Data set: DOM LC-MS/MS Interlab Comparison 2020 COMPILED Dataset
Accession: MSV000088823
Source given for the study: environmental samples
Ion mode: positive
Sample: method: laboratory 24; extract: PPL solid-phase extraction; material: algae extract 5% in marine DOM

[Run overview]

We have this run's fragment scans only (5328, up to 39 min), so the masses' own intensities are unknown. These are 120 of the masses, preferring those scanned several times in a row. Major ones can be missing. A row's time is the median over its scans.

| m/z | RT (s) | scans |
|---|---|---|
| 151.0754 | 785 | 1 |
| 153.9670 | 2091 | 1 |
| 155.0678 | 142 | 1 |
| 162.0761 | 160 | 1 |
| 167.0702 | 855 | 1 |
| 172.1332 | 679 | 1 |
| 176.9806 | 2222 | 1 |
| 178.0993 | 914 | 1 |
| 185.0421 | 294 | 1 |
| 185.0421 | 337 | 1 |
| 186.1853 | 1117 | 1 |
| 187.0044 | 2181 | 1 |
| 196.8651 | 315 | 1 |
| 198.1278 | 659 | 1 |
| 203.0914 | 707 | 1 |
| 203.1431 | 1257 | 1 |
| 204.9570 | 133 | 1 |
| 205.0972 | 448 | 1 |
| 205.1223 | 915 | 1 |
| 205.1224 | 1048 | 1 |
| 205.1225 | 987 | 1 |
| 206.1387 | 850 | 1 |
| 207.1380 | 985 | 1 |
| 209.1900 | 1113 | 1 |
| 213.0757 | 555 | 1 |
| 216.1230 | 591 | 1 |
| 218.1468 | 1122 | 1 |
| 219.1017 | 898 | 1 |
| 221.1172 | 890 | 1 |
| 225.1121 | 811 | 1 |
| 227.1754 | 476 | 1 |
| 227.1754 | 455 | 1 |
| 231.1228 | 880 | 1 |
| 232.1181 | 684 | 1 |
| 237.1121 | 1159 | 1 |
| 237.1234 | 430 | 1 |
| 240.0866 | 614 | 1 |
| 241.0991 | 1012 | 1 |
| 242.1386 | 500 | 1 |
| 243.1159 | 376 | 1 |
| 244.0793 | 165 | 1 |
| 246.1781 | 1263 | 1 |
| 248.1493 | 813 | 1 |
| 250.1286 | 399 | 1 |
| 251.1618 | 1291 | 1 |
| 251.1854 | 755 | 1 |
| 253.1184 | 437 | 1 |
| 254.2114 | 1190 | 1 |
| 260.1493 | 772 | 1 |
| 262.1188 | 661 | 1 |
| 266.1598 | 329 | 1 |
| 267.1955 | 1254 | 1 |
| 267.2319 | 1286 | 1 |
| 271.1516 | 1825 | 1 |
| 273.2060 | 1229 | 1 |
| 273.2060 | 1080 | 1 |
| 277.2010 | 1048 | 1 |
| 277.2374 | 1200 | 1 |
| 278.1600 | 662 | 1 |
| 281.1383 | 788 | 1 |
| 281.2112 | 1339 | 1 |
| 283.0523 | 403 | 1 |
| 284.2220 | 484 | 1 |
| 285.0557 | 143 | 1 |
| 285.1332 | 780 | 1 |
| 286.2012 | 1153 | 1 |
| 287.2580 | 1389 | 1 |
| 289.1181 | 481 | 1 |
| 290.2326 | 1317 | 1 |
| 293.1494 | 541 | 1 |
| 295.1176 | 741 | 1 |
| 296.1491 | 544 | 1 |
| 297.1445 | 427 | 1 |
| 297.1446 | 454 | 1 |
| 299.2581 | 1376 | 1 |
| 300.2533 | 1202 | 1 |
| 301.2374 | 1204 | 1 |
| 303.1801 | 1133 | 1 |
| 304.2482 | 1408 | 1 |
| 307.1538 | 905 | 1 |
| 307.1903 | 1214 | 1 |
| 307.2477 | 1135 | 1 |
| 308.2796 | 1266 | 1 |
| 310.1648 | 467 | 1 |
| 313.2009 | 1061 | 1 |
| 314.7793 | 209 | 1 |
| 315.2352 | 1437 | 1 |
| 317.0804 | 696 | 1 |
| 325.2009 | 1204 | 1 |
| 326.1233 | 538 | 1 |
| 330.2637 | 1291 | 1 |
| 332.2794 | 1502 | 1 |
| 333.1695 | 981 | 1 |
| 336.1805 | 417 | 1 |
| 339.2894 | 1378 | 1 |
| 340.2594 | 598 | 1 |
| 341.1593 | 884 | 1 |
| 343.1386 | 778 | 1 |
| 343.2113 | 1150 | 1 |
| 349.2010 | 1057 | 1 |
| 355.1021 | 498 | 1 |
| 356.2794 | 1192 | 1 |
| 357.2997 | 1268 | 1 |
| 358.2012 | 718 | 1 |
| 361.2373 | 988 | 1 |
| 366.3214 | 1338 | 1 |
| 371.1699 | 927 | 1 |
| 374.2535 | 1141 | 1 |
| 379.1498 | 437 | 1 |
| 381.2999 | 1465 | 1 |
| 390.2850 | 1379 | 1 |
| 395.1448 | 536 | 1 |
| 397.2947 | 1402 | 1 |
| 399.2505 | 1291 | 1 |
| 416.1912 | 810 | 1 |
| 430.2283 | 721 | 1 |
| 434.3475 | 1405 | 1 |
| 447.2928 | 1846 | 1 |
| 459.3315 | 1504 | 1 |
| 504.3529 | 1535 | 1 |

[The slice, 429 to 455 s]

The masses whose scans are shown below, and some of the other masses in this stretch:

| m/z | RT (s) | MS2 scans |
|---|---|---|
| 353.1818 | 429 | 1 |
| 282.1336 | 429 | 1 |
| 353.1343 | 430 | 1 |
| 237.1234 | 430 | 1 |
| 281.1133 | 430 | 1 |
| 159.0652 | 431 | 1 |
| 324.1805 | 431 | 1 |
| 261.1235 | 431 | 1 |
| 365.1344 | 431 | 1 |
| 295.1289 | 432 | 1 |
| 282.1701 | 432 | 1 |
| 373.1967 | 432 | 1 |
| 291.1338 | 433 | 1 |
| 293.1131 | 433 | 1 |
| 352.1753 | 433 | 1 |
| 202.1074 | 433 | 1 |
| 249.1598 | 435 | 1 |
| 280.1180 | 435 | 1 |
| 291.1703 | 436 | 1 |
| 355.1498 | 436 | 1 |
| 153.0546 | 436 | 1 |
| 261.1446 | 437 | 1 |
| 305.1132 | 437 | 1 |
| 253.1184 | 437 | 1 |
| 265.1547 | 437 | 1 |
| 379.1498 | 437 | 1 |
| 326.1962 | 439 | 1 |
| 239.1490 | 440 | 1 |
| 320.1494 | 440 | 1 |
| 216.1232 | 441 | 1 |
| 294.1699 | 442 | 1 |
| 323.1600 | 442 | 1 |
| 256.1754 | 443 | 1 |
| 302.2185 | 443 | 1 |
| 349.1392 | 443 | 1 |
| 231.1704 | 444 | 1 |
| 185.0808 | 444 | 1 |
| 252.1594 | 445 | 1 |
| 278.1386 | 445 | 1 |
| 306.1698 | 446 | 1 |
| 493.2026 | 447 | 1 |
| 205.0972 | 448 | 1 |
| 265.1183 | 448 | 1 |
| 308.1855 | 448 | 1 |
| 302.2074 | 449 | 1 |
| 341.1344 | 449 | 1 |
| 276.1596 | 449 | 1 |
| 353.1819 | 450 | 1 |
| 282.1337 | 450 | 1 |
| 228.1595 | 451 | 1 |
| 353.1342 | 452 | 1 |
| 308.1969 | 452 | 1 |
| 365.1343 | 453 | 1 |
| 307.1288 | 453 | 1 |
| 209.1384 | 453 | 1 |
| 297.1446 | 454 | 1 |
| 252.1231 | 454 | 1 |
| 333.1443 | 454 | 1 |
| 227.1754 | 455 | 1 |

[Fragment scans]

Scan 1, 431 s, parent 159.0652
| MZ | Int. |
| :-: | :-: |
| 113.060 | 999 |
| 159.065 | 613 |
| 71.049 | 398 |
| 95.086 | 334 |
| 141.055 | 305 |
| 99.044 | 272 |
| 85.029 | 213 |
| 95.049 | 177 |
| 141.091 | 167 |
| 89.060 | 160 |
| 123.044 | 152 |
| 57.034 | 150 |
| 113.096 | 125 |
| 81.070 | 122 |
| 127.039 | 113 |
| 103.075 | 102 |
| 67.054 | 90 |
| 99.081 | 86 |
Likely formula C7H10O4 ([M+H]+, ion C7H11O4+).
Fragment ions:
  159.065 precursor
  141.055 C7H9O3+ loss of H2O
  127.039 C6H7O3+ loss of CH4O
  123.044 C7H7O2+ loss of 2 H2O
  113.060 C6H9O2+ loss of CH2O2
  103.075 C5H11O2+ loss of C2O2
  99.044 C5H7O2+ loss of C2H4O2
  95.049 C6H7O+ loss of CH2O2 + H2O
  89.060 C4H9O2+ loss of C3H2O2
  85.029 C4H5O2+ loss of C3H6O2
  81.070 C6H9+ loss of CH2O4
  71.049 C4H7O+ loss of C3H4O3
  67.054 C5H7+ loss of C2H4O4
  57.034 C3H5O+

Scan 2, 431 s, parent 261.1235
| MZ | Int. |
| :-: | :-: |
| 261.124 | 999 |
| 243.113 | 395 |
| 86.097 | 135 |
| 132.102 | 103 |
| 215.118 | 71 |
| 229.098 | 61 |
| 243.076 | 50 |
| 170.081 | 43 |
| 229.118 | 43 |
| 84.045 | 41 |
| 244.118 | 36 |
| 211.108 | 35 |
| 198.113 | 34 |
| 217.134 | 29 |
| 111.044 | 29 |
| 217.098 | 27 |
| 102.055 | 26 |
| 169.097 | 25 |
The ion is C14H17N2O3+.
Fragment ions:
  261.124 precursor
  243.113 C14H15N2O2+ loss of H2O
  229.098 C13H13N2O2+ loss of CH4O
  217.134 C13H17N2O+ loss of CO2
  217.098 C12H13N2O2+ loss of C2H4O
  215.118 C13H15N2O+ loss of CH2O2
  211.108 C10H15N2O3+ loss of C4H2
  170.081 C8H12NO3+ loss of C6H5N
  169.097 C8H13N2O2+ loss of C6H4O
  111.044 C6H7O2+
  102.055 C4H8NO2+
  86.097 C5H12N+
  84.045 C4H6NO+

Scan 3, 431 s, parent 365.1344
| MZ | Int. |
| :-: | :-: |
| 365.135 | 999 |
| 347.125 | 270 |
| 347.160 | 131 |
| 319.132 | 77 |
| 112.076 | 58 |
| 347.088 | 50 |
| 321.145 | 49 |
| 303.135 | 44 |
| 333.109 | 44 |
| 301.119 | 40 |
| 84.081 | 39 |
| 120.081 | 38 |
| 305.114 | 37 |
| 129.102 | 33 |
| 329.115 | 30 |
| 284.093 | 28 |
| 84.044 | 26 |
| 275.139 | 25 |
The ion is C17H21N2O7+.
Fragment ions:
  365.135 precursor
  347.125 C17H19N2O6+ loss of H2O
  333.109 C16H17N2O6+ loss of CH4O
  321.145 C16H21N2O5+ loss of CO2
  305.114 C15H17N2O5+ loss of C2H4O2
  303.135 C16H19N2O4+ loss of CH2O3
  301.119 C16H17N2O4+ loss of CH2O2 + H2O
  284.093 C16H14NO4+
  275.139 C15H19N2O3+ loss of C2H2O4
  129.102 C6H13N2O+
  120.081 C8H10N+
  112.076 C6H10NO+
  84.081 C5H10N+
  84.044 C4H6NO+

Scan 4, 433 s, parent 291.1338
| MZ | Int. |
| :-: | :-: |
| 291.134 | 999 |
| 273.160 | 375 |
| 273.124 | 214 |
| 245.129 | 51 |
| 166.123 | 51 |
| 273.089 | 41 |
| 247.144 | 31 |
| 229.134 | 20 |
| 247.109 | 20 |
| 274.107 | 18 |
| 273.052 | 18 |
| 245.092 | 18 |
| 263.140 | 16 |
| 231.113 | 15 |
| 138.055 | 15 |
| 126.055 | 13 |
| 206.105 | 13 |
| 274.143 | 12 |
The ion is C15H19N2O4+.

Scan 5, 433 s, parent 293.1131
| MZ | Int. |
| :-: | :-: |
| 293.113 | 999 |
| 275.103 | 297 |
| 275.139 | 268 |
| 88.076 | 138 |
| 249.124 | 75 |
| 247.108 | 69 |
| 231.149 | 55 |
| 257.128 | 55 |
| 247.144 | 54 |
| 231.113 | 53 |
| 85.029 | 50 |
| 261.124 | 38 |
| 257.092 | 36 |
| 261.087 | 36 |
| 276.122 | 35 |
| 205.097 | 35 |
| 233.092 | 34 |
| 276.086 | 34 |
The ion is C14H17N2O5+.
Fragment ions:
  293.113 precursor
  276.086 C14H14NO5+ loss of NH3
  275.103 C14H15N2O4+ loss of H2O
  261.087 C13H13N2O4+ loss of CH4O
  257.092 C14H13N2O3+ loss of 2 H2O
  249.124 C13H17N2O3+ loss of CO2
  247.108 C13H15N2O3+ loss of CH2O2
  233.092 C12H13N2O3+ loss of C2H4O2
  231.113 C13H15N2O2+ loss of CH2O3
  205.097 C11H13N2O2+ loss of C3H4O3
  88.076 C4H10NO+
  85.029 C4H5O2+

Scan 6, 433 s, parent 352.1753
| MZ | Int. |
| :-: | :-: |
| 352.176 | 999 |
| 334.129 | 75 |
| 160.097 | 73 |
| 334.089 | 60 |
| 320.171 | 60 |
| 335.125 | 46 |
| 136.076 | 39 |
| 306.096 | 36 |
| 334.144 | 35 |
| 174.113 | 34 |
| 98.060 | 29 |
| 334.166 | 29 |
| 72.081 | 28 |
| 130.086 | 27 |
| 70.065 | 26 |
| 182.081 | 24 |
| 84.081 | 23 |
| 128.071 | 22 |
Tentative composition C18H26NO6+. The call may need more than this one scan.
Fragment ions:
  352.176 precursor
  182.081 C9H12NO3+
  174.113 C8H16NO3+
  160.097 C7H14NO3+

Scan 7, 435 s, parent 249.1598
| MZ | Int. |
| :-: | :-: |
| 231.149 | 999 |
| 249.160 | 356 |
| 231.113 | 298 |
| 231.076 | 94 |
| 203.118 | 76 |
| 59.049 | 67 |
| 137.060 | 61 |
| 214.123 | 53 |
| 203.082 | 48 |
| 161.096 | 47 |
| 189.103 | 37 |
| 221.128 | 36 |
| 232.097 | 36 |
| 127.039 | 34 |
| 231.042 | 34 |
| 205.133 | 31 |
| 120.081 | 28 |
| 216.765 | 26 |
The ion is C14H21N2O2+.
Fragment ions:
  249.160 precursor
  231.149 C14H19N2O+ loss of H2O
  214.123 C14H16NO+ loss of H2O + NH3
  203.118 C12H15N2O+ loss of C2H6O
  161.096 C11H13O+ loss of C3H8N2O
  137.060 C8H9O2+
  59.049 C3H7O+

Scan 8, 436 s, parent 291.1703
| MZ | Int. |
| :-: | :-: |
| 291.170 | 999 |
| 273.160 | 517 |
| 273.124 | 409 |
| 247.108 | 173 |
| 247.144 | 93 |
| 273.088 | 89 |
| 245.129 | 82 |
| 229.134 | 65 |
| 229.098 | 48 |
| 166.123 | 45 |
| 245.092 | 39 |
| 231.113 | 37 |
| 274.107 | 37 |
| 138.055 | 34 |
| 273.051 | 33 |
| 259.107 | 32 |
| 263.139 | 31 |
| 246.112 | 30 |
Tentative composition C16H23N2O3+. Another ion of the same compound would help confirm this.
Fragment ions:
  291.170 precursor
  273.160 C16H21N2O2+ loss of H2O
  263.139 C14H19N2O3+ loss of C2H4
  247.144 C14H19N2O2+ loss of C2H4O
  247.108 C13H15N2O3+ loss of C3H8
  246.112 C14H16NO3+ loss of C2H7N
  245.129 C14H17N2O2+ loss of C2H6O
  231.113 C13H15N2O2+ loss of C3H8O
  229.134 C14H17N2O+ loss of C2H6O2
  229.098 C13H13N2O2+
  166.123 C10H16NO+
  138.055 C7H8NO2+

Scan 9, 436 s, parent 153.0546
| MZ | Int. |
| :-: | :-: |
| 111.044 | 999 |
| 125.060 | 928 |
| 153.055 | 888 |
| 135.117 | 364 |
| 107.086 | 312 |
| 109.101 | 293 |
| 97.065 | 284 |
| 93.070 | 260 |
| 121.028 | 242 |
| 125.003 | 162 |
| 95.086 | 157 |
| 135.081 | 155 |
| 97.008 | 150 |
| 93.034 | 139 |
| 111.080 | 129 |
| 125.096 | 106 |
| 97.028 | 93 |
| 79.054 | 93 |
Likely formula C8H8O3 ([M+H]+, ion C8H9O3+).
Fragment ions:
  153.055 precursor
  125.060 C7H9O2+ loss of CO
  121.028 C7H5O2+ loss of CH4O
  111.044 C6H7O2+ loss of C2H2O
  97.065 C6H9O+ loss of C2O2
  97.028 C5H5O2+ loss of C3H4O
  93.034 C6H5O+ loss of C2H4O2
  79.054 C6H7+ loss of C2H2O3

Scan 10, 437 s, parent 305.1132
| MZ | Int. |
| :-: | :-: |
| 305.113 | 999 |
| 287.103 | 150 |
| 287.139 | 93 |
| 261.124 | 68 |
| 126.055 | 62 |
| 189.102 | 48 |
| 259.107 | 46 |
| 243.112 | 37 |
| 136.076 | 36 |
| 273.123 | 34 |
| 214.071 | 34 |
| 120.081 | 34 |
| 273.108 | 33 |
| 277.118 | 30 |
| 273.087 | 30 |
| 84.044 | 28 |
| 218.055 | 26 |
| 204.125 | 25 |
The ion is C15H17N2O5+.
Fragment ions:
  305.113 precursor
  287.103 C15H15N2O4+ loss of H2O
  277.118 C14H17N2O4+ loss of CO
  273.087 C14H13N2O4+ loss of CH4O
  261.124 C14H17N2O3+ loss of CO2
  259.107 C14H15N2O3+ loss of CH2O2
  243.112 C14H15N2O2+ loss of CH2O3
  214.071 C9H12NO5+ loss of C6H5N
  204.125 C12H16N2O+•
  189.102 C11H13N2O+
  136.076 C8H10NO+
  126.055 C6H8NO2+
  120.081 C8H10N+
  84.044 C4H6NO+

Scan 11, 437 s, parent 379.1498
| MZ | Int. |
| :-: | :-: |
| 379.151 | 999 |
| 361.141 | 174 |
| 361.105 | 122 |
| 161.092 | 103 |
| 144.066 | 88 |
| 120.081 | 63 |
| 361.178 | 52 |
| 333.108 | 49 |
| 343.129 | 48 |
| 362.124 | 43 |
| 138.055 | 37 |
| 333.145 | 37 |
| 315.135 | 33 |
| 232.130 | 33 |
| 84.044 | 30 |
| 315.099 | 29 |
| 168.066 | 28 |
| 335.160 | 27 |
Tentative composition C18H23N2O7+.
Fragment ions:
  379.151 precursor
  362.124 C18H20NO7+ loss of NH3
  361.141 C18H21N2O6+ loss of H2O
  343.129 C18H19N2O5+ loss of 2 H2O
  335.160 C17H23N2O5+ loss of CO2
  333.145 C17H21N2O5+ loss of CH2O2
  333.108 C16H17N2O6+ loss of C2H6O
  315.135 C17H19N2O4+ loss of CH2O2 + H2O
  168.066 C8H10NO3+
  161.092 C6H13N2O3+
  144.066 C6H10NO3+
  138.055 C7H8NO2+
  120.081 C8H10N+
  84.044 C4H6NO+

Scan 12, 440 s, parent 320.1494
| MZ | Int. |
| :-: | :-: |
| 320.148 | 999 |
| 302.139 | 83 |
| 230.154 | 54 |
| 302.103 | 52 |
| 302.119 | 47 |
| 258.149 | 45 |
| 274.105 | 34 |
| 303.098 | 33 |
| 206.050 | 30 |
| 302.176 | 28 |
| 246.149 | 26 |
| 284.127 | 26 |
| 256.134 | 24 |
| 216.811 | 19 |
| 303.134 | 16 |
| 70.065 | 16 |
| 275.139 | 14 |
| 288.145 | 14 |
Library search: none. No formula scored well. Precursor loses H2O to 302.139, 2 H2O to 284.127, CH2O2 + H2O to 256.134, C2H2O3 to 246.149. Low-mass fragments fit 70.065 C4H8N+.

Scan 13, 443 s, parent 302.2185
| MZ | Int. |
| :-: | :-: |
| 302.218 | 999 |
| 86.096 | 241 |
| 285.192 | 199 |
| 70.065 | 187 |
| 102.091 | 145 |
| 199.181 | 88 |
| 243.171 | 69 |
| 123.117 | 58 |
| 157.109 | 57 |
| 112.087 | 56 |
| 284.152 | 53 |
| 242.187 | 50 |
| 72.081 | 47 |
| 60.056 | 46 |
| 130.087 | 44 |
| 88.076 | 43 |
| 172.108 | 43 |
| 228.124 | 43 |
Likely formula C13H27N5O3 ([M+H]+, ion C13H28N5O3+). Class: Carboxylic acids and derivatives.
Fragment ions:
  302.218 precursor
  285.192 C13H25N4O3+ loss of NH3
  243.171 C12H23N2O3+ loss of CH5N3
  242.187 C12H24N3O2+ loss of CH4N2O
  199.181 C11H23N2O+
  172.108 C7H14N3O2+
  157.109 C6H13N4O+
  130.087 C6H12NO2+
  123.117 C9H15+
  112.087 C5H10N3+
  102.091 C5H12NO+
  88.076 C4H10NO+
  86.096 C5H12N+
  72.081 C4H10N+
  70.065 C4H8N+

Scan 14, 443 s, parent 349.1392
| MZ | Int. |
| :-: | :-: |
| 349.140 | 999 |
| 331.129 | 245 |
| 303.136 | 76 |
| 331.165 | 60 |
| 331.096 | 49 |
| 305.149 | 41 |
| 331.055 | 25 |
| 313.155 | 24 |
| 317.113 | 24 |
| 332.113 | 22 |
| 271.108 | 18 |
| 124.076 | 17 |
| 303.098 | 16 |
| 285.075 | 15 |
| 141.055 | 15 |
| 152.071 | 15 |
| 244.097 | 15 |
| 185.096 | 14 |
Likely formula C17H20N2O6 ([M+H]+, ion C17H21N2O6+).
Fragment ions:
  349.140 precursor
  332.113 C17H18NO6+ loss of NH3
  331.129 C17H19N2O5+ loss of H2O
  317.113 C16H17N2O5+ loss of CH4O
  305.149 C16H21N2O4+ loss of CO2
  303.098 C15H15N2O5+ loss of C2H6O
  271.108 C15H15N2O3+ loss of C2H6O3
  244.097 C14H14NO3+
  185.096 C13H13O+
  152.071 C8H10NO2+
  141.055 C7H9O3+
  124.076 C7H10NO+

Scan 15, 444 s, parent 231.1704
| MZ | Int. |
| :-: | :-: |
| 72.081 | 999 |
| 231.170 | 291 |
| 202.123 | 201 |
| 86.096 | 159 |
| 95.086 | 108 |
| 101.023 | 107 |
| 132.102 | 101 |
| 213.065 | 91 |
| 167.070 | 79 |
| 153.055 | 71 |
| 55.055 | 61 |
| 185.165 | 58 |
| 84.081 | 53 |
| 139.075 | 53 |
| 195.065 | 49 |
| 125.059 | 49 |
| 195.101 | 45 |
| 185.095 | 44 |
Likely formula C11H22N2O3 ([M+H]+, ion C11H23N2O3+). Class: Carboxylic acids and derivatives.
Ranked candidates for C11H22N2O3 [M+H]+:
  Valylleucine, CC(C)CC(NC(=O)C(N)C(C)C)C(=O)O: 0.31
  ValylIsoleucine, CCC(C)C(NC(=O)C(N)C(C)C)C(=O)O: 0.03
  not listed: 0.66
Fragment ions:
  231.170 precursor
  185.165 C10H21N2O+ loss of CH2O2
  139.075 C8H11O2+
  132.102 C6H14NO2+ loss of C5H9NO
  125.059 C7H9O2+
  101.023 C4H5O3+
  95.086 C7H11+
  86.096 C5H12N+
  84.081 C5H10N+
  72.081 C4H10N+
  55.055 C4H7+

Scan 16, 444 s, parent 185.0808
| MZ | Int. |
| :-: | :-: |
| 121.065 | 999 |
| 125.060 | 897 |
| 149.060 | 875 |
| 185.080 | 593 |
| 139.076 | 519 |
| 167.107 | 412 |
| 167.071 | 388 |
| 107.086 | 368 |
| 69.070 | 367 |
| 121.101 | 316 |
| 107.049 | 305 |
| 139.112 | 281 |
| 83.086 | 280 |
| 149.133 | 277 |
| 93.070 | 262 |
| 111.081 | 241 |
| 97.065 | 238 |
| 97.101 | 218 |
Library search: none. No formula scored well. Precursor loses 2 H2O to 149.060, CH2O2 to 139.076, C2H4O2 to 125.060, CH2O2 + H2O to 121.065. Low-mass fragments fit 167.071 C9H11O3+, 139.076 C8H11O2+, 125.060 C7H9O2+, 121.065 C8H9O+, 111.081 C7H11O+, 107.086 C8H11+, 107.049 C7H7O+, 97.101 C7H13+, 97.065 C6H9O+, 93.070 C7H9+, 83.086 C6H11+, 69.070 C5H9+.

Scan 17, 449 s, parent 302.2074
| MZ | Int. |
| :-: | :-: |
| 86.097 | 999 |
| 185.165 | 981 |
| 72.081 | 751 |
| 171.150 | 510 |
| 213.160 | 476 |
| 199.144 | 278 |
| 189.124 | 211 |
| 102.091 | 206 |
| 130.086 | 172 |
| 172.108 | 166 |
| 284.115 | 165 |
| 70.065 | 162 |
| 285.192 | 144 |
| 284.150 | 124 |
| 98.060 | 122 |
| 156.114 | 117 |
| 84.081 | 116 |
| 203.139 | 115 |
Likely formula C14H27N3O4 ([M+H]+, ion C14H28N3O4+).
Ranked candidates for C14H27N3O4 [M+H]+:
  Leu-Val-Ala, CC(C)CC(N)C(=O)NC(C(=O)NC(C)C(=O)O)C(C)C: 0.08
  Ile-Val-Ala, CCC(C)C(N)C(=O)NC(C(=O)NC(C)C(=O)O)C(C)C: 0.03
  Val-Leu-Ala, CC(C)CC(NC(=O)C(N)C(C)C)C(=O)NC(C)C(=O)O: 0.03
  not listed: 0.86
Fragment ions:
  213.160 C11H21N2O2+ loss of C3H7NO2
  203.139 C9H19N2O3+ loss of C5H9NO
  199.144 C10H19N2O2+
  189.124 C8H17N2O3+
  185.165 C10H21N2O+
  172.108 C7H14N3O2+
  171.150 C9H19N2O+
  156.114 C7H14N3O+
  130.086 C6H12NO2+
  102.091 C5H12NO+
  98.060 C5H8NO+
  86.097 C5H12N+
  84.081 C5H10N+
  72.081 C4H10N+
  70.065 C4H8N+

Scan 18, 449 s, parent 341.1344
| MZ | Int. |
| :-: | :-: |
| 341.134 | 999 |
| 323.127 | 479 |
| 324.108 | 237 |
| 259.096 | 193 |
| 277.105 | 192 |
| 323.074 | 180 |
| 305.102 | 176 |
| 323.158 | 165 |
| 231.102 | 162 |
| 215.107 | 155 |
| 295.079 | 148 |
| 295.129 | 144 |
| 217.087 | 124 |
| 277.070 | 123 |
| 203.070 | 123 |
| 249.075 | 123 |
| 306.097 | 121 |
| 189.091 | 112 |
Tentative composition C15H21N2O7+. Another ion of the same compound would help confirm this.
Fragment ions:
  341.134 precursor
  324.108 C15H18NO7+ loss of NH3
  306.097 C15H16NO6+ loss of H2O + NH3
  295.129 C14H19N2O5+ loss of CH2O2
  277.070 C14H13O6+
  231.102 C14H15O3+
  217.087 C13H13O3+
  215.107 C14H15O2+
  203.070 C12H11O3+
  189.091 C12H13O2+

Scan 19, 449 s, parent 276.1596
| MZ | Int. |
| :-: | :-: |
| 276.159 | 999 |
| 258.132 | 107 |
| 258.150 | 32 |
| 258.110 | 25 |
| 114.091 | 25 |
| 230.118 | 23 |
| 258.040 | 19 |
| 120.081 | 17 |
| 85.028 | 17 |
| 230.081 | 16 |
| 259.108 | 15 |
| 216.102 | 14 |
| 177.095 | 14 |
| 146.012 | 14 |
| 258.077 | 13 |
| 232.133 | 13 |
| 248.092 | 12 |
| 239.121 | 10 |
The ion is C16H22NO3+. A better scan would help confirm this.

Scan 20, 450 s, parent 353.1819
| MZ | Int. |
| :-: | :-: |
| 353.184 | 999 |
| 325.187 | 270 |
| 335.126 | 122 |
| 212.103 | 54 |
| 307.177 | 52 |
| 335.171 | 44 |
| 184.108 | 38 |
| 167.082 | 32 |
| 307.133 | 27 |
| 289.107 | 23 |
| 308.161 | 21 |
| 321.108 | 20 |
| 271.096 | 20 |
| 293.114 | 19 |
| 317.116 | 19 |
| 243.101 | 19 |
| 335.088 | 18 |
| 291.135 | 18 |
The ion is C16H25N4O5+.
Fragment ions:
  353.184 precursor
  335.171 C16H23N4O4+ loss of H2O
  325.187 C15H25N4O4+ loss of CO
  308.161 C15H22N3O4+ loss of CH3NO
  307.177 C15H23N4O3+ loss of CH2O2
  293.114 C14H17N2O5+ loss of C2H8N2
  212.103 C9H14N3O3+
  184.108 C8H14N3O2+
  167.082 C8H11N2O2+

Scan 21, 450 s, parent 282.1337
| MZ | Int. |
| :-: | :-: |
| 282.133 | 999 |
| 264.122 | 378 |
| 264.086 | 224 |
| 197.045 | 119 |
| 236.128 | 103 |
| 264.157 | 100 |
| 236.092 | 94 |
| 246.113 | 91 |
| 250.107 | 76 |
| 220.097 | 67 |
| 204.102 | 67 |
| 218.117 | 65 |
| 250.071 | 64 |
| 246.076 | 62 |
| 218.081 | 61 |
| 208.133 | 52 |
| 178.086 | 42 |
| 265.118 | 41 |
Likely formula C14H19NO5 ([M+H]+, ion C14H20NO5+).
Fragment ions:
  282.133 precursor
  264.122 C14H18NO4+ loss of H2O
  250.107 C13H16NO4+ loss of CH4O
  246.113 C14H16NO3+ loss of 2 H2O
  236.128 C13H18NO3+ loss of CH2O2
  236.092 C12H14NO4+ loss of C2H6O
  220.097 C12H14NO3+ loss of C2H6O2
  218.117 C13H16NO2+ loss of CH2O2 + H2O
  218.081 C12H12NO3+
  208.133 C12H18NO2+ loss of C2H2O3
  204.102 C12H14NO2+ loss of C2H6O3
  197.045 C9H9O5+ loss of C5H11N
  178.086 C10H12NO2+

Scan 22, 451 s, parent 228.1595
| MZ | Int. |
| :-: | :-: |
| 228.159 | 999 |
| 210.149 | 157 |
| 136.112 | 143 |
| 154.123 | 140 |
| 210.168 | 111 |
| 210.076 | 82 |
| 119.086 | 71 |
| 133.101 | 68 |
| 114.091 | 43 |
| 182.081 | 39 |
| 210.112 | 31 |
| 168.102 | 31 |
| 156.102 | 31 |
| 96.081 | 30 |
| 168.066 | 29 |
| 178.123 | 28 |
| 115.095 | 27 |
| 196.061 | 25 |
Likely formula C12H21NO3 ([M+H]+, ion C12H22NO3+).
Fragment ions:
  228.159 precursor
  210.149 C12H20NO2+ loss of H2O
  178.123 C11H16NO+
  168.102 C9H14NO2+ loss of C3H8O
  156.102 C8H14NO2+ loss of C4H8O
  154.123 C9H16NO+ loss of C3H6O2
  136.112 C9H14N+ loss of C3H8O3
  133.101 C10H13+
  119.086 C9H11+
  114.091 C6H12NO+
  96.081 C6H10N+

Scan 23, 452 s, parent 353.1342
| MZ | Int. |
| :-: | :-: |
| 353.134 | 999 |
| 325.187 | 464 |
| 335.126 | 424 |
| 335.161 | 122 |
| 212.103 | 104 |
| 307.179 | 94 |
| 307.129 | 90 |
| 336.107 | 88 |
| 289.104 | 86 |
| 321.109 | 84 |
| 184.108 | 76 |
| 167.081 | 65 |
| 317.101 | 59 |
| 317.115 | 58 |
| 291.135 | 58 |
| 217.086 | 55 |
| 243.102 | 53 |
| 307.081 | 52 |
Tentative composition C16H21N2O7+. A better scan would help confirm this.

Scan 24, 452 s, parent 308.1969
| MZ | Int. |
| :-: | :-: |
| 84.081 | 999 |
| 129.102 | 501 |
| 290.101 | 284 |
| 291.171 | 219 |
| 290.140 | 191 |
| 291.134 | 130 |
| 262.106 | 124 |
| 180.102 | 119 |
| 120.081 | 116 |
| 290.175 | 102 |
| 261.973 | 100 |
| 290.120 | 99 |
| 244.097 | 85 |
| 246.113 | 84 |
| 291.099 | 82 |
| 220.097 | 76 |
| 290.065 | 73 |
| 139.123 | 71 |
Likely formula C16H25N3O3 ([M+H]+, ion C16H26N3O3+). Class: Carboxylic acids and derivatives.
Ranked candidates for C16H25N3O3 [M+H]+:
  COC(=O)C(Cc1ccccc1)NC(=O)C(N)CCCCN: 0.44
  2-[[(2R)-2,6-diaminohexanoyl]amino]-4-phenylbutanoic acid, NCCCCC(N)C(=O)NC(CCc1ccccc1)C(=O)O: 0.03
  not listed: 0.53
Fragment ions:
  291.171 C16H23N2O3+ loss of NH3
  220.097 C12H14NO3+ loss of C4H12N2
  180.102 C10H14NO2+
  139.123 C8H15N2+
  129.102 C6H13N2O+
  120.081 C8H10N+
  84.081 C5H10N+

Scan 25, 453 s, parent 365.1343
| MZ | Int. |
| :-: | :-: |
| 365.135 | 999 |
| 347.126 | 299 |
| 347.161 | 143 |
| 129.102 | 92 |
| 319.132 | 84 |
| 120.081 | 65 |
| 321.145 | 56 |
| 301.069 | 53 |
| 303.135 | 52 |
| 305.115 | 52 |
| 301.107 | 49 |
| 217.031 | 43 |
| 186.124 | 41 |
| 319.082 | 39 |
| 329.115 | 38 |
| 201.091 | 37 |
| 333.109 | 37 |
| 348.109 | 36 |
Tentative composition C17H21N2O7+. A better scan would help confirm this.

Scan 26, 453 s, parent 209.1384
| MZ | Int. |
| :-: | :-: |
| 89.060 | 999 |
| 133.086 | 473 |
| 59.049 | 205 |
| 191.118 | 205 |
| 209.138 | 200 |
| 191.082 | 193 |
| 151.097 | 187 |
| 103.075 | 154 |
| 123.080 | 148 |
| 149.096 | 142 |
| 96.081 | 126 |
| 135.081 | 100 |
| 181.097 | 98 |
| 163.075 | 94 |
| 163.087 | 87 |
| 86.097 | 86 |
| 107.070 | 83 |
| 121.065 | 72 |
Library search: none. No formula scored well. Low-mass fragments fit 151.097 C6H15O4+, 133.086 C6H13O3+, 107.070 C4H11O3+, 103.075 C5H11O2+, 96.081 C6H10N+, 89.060 C4H9O2+, 86.097 C5H12N+, 59.049 C3H7O+.

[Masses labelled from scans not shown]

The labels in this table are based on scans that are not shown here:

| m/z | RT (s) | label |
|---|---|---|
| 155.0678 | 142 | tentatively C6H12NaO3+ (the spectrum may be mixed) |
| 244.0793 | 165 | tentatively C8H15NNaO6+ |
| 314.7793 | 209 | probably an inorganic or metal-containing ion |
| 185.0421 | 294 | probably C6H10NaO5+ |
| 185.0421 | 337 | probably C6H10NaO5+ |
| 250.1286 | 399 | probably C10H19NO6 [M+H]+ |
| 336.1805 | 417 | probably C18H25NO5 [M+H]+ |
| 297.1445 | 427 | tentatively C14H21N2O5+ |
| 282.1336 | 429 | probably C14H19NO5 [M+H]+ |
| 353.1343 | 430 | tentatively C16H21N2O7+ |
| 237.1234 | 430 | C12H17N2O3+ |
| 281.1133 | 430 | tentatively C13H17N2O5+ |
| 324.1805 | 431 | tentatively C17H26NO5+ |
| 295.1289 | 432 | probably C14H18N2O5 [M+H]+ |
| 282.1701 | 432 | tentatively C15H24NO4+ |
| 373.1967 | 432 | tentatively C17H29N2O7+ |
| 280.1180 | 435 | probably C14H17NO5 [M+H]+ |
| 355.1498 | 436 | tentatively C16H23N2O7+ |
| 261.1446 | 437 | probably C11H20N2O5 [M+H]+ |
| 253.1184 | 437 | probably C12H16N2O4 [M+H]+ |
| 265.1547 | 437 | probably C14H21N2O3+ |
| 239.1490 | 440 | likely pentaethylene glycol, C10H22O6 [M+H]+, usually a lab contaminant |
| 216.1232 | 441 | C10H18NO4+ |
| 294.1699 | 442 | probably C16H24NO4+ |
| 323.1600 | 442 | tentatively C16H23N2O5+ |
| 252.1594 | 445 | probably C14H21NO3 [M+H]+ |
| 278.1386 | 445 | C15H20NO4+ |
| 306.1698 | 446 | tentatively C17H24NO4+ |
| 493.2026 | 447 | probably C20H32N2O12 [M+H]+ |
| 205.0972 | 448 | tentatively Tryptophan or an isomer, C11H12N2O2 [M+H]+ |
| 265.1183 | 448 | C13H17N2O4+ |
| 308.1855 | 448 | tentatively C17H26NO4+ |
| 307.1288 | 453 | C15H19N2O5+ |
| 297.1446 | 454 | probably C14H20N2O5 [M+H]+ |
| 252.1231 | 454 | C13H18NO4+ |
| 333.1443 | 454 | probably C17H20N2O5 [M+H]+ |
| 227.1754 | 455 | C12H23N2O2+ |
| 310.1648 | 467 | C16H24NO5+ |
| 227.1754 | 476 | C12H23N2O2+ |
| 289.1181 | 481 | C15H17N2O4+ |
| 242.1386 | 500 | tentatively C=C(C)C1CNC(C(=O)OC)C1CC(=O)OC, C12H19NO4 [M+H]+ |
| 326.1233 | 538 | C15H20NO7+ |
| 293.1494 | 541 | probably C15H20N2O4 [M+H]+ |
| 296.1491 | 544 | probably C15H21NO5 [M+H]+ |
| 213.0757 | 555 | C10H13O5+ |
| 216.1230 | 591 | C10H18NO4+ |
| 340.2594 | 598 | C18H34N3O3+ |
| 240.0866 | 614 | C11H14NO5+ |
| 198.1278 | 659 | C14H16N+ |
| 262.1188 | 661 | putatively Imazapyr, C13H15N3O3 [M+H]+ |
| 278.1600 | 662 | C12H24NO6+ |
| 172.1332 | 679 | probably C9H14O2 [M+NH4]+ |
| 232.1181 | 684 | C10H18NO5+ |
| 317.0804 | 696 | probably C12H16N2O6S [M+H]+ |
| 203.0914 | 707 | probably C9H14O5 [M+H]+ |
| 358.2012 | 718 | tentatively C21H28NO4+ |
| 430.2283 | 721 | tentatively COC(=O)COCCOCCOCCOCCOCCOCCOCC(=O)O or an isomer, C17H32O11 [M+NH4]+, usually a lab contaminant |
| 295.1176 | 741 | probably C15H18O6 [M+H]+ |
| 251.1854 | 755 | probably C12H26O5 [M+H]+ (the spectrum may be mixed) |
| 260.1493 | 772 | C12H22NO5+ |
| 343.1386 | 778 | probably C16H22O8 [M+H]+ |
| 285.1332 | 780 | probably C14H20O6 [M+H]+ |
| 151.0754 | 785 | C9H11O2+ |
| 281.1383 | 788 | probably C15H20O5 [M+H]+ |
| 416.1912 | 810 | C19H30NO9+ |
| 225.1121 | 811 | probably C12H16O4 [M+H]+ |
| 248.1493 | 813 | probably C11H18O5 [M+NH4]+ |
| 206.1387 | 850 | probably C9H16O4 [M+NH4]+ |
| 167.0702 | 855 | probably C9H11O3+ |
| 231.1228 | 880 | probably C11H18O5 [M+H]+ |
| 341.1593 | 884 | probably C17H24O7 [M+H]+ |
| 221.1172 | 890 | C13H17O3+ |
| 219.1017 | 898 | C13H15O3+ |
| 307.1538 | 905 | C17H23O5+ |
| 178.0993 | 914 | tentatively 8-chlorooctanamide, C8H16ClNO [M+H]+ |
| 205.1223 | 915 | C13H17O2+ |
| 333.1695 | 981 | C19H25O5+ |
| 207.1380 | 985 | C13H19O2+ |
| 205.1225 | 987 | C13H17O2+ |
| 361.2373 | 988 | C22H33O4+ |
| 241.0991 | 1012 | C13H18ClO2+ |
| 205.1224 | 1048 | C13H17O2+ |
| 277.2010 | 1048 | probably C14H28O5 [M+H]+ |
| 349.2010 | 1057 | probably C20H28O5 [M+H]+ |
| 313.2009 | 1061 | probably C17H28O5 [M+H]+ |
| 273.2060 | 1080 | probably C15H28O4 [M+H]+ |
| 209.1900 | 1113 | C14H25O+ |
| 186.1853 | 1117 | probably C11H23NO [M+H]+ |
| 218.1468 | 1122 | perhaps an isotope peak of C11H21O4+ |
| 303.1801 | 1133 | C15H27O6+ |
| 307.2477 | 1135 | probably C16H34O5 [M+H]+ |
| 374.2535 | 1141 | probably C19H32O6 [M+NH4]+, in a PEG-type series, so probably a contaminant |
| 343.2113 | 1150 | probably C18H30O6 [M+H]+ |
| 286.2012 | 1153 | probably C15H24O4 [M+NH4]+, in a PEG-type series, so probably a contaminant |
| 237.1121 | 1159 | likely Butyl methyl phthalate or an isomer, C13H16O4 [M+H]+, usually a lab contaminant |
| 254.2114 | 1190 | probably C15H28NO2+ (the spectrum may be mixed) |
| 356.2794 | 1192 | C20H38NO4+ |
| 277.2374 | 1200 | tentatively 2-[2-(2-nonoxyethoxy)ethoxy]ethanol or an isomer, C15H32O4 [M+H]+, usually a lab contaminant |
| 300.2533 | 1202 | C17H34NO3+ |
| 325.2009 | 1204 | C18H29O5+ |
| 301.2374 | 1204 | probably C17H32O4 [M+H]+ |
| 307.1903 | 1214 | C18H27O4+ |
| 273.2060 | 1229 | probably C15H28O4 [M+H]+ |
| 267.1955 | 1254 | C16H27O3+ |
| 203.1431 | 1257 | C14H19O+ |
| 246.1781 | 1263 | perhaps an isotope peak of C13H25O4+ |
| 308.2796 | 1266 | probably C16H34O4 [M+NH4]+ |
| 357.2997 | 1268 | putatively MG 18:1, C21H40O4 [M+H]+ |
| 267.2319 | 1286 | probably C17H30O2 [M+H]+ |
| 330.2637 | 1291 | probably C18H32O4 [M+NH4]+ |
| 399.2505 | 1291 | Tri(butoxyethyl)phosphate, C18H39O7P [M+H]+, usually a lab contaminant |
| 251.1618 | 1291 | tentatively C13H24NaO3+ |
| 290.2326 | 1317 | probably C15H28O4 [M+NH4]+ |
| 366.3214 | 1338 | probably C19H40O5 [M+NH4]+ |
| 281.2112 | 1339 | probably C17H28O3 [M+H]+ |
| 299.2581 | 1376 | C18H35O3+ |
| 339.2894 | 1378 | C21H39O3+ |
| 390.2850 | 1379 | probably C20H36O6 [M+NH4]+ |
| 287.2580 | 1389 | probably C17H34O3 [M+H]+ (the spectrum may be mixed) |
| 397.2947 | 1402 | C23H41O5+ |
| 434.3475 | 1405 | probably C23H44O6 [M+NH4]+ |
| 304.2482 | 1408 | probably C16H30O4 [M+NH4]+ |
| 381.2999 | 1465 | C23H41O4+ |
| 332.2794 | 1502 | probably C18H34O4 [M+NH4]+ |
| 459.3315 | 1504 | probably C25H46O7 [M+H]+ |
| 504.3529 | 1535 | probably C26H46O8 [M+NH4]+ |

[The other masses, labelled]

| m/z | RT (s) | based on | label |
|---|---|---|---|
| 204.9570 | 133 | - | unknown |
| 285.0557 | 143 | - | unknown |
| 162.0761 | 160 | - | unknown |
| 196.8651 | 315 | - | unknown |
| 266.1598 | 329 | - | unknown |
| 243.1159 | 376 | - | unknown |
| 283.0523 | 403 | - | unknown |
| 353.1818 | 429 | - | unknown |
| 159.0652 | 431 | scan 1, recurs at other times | probably C7H10O4 [M+H]+ (perhaps background, or a peak's tail) |
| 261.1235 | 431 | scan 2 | C14H17N2O3+ |
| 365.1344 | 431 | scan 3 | C17H21N2O7+ |
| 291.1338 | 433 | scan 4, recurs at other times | probably C15H19N2O4+ (perhaps background, or a peak's tail) |
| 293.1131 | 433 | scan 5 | C14H17N2O5+ |
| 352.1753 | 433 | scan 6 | tentatively C18H26NO6+ |
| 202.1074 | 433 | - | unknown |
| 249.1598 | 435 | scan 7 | C14H21N2O2+ |
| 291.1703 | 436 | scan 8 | tentatively C16H23N2O3+ |
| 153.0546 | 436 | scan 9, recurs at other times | probably C8H8O3 [M+H]+ (perhaps background, or a peak's tail) |
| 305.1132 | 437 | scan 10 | C15H17N2O5+ |
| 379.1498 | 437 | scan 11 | tentatively C18H23N2O7+ |
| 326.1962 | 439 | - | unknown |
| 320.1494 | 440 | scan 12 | unknown |
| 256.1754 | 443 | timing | probably [M+NH4]+ of the molecule that gives 239.1490 (likely pentaethylene glycol), usually a lab contaminant |
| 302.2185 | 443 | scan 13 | probably C13H27N5O3 [M+H]+ |
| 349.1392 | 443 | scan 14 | probably C17H20N2O6 [M+H]+ |
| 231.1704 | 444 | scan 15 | probably C11H22N2O3 [M+H]+ |
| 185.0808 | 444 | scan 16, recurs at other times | unknown (perhaps background, or a peak's tail) |
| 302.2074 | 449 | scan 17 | probably C14H27N3O4 [M+H]+ |
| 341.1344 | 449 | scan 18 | tentatively C15H21N2O7+ |
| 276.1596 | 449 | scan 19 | probably C16H22NO3+ |
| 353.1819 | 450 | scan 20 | C16H25N4O5+ |
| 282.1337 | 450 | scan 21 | probably C14H19NO5 [M+H]+ |
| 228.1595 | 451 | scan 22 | probably C12H21NO3 [M+H]+ |
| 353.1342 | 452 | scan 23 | tentatively C16H21N2O7+ |
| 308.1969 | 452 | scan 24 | probably C16H25N3O3 [M+H]+ |
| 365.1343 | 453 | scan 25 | tentatively C17H21N2O7+ |
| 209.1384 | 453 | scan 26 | unknown |
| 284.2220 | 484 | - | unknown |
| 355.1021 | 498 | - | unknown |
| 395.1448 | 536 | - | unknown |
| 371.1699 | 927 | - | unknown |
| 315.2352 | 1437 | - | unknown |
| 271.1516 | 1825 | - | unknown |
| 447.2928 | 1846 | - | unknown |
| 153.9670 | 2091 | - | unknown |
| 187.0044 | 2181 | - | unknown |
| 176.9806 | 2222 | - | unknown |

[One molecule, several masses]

- At 440 s, 2 masses probably come from one molecule, likely pentaethylene glycol (C10H22O6), usually a lab contaminant: 239.1490 [M+H]+ and 256.1754 [M+NH4]+.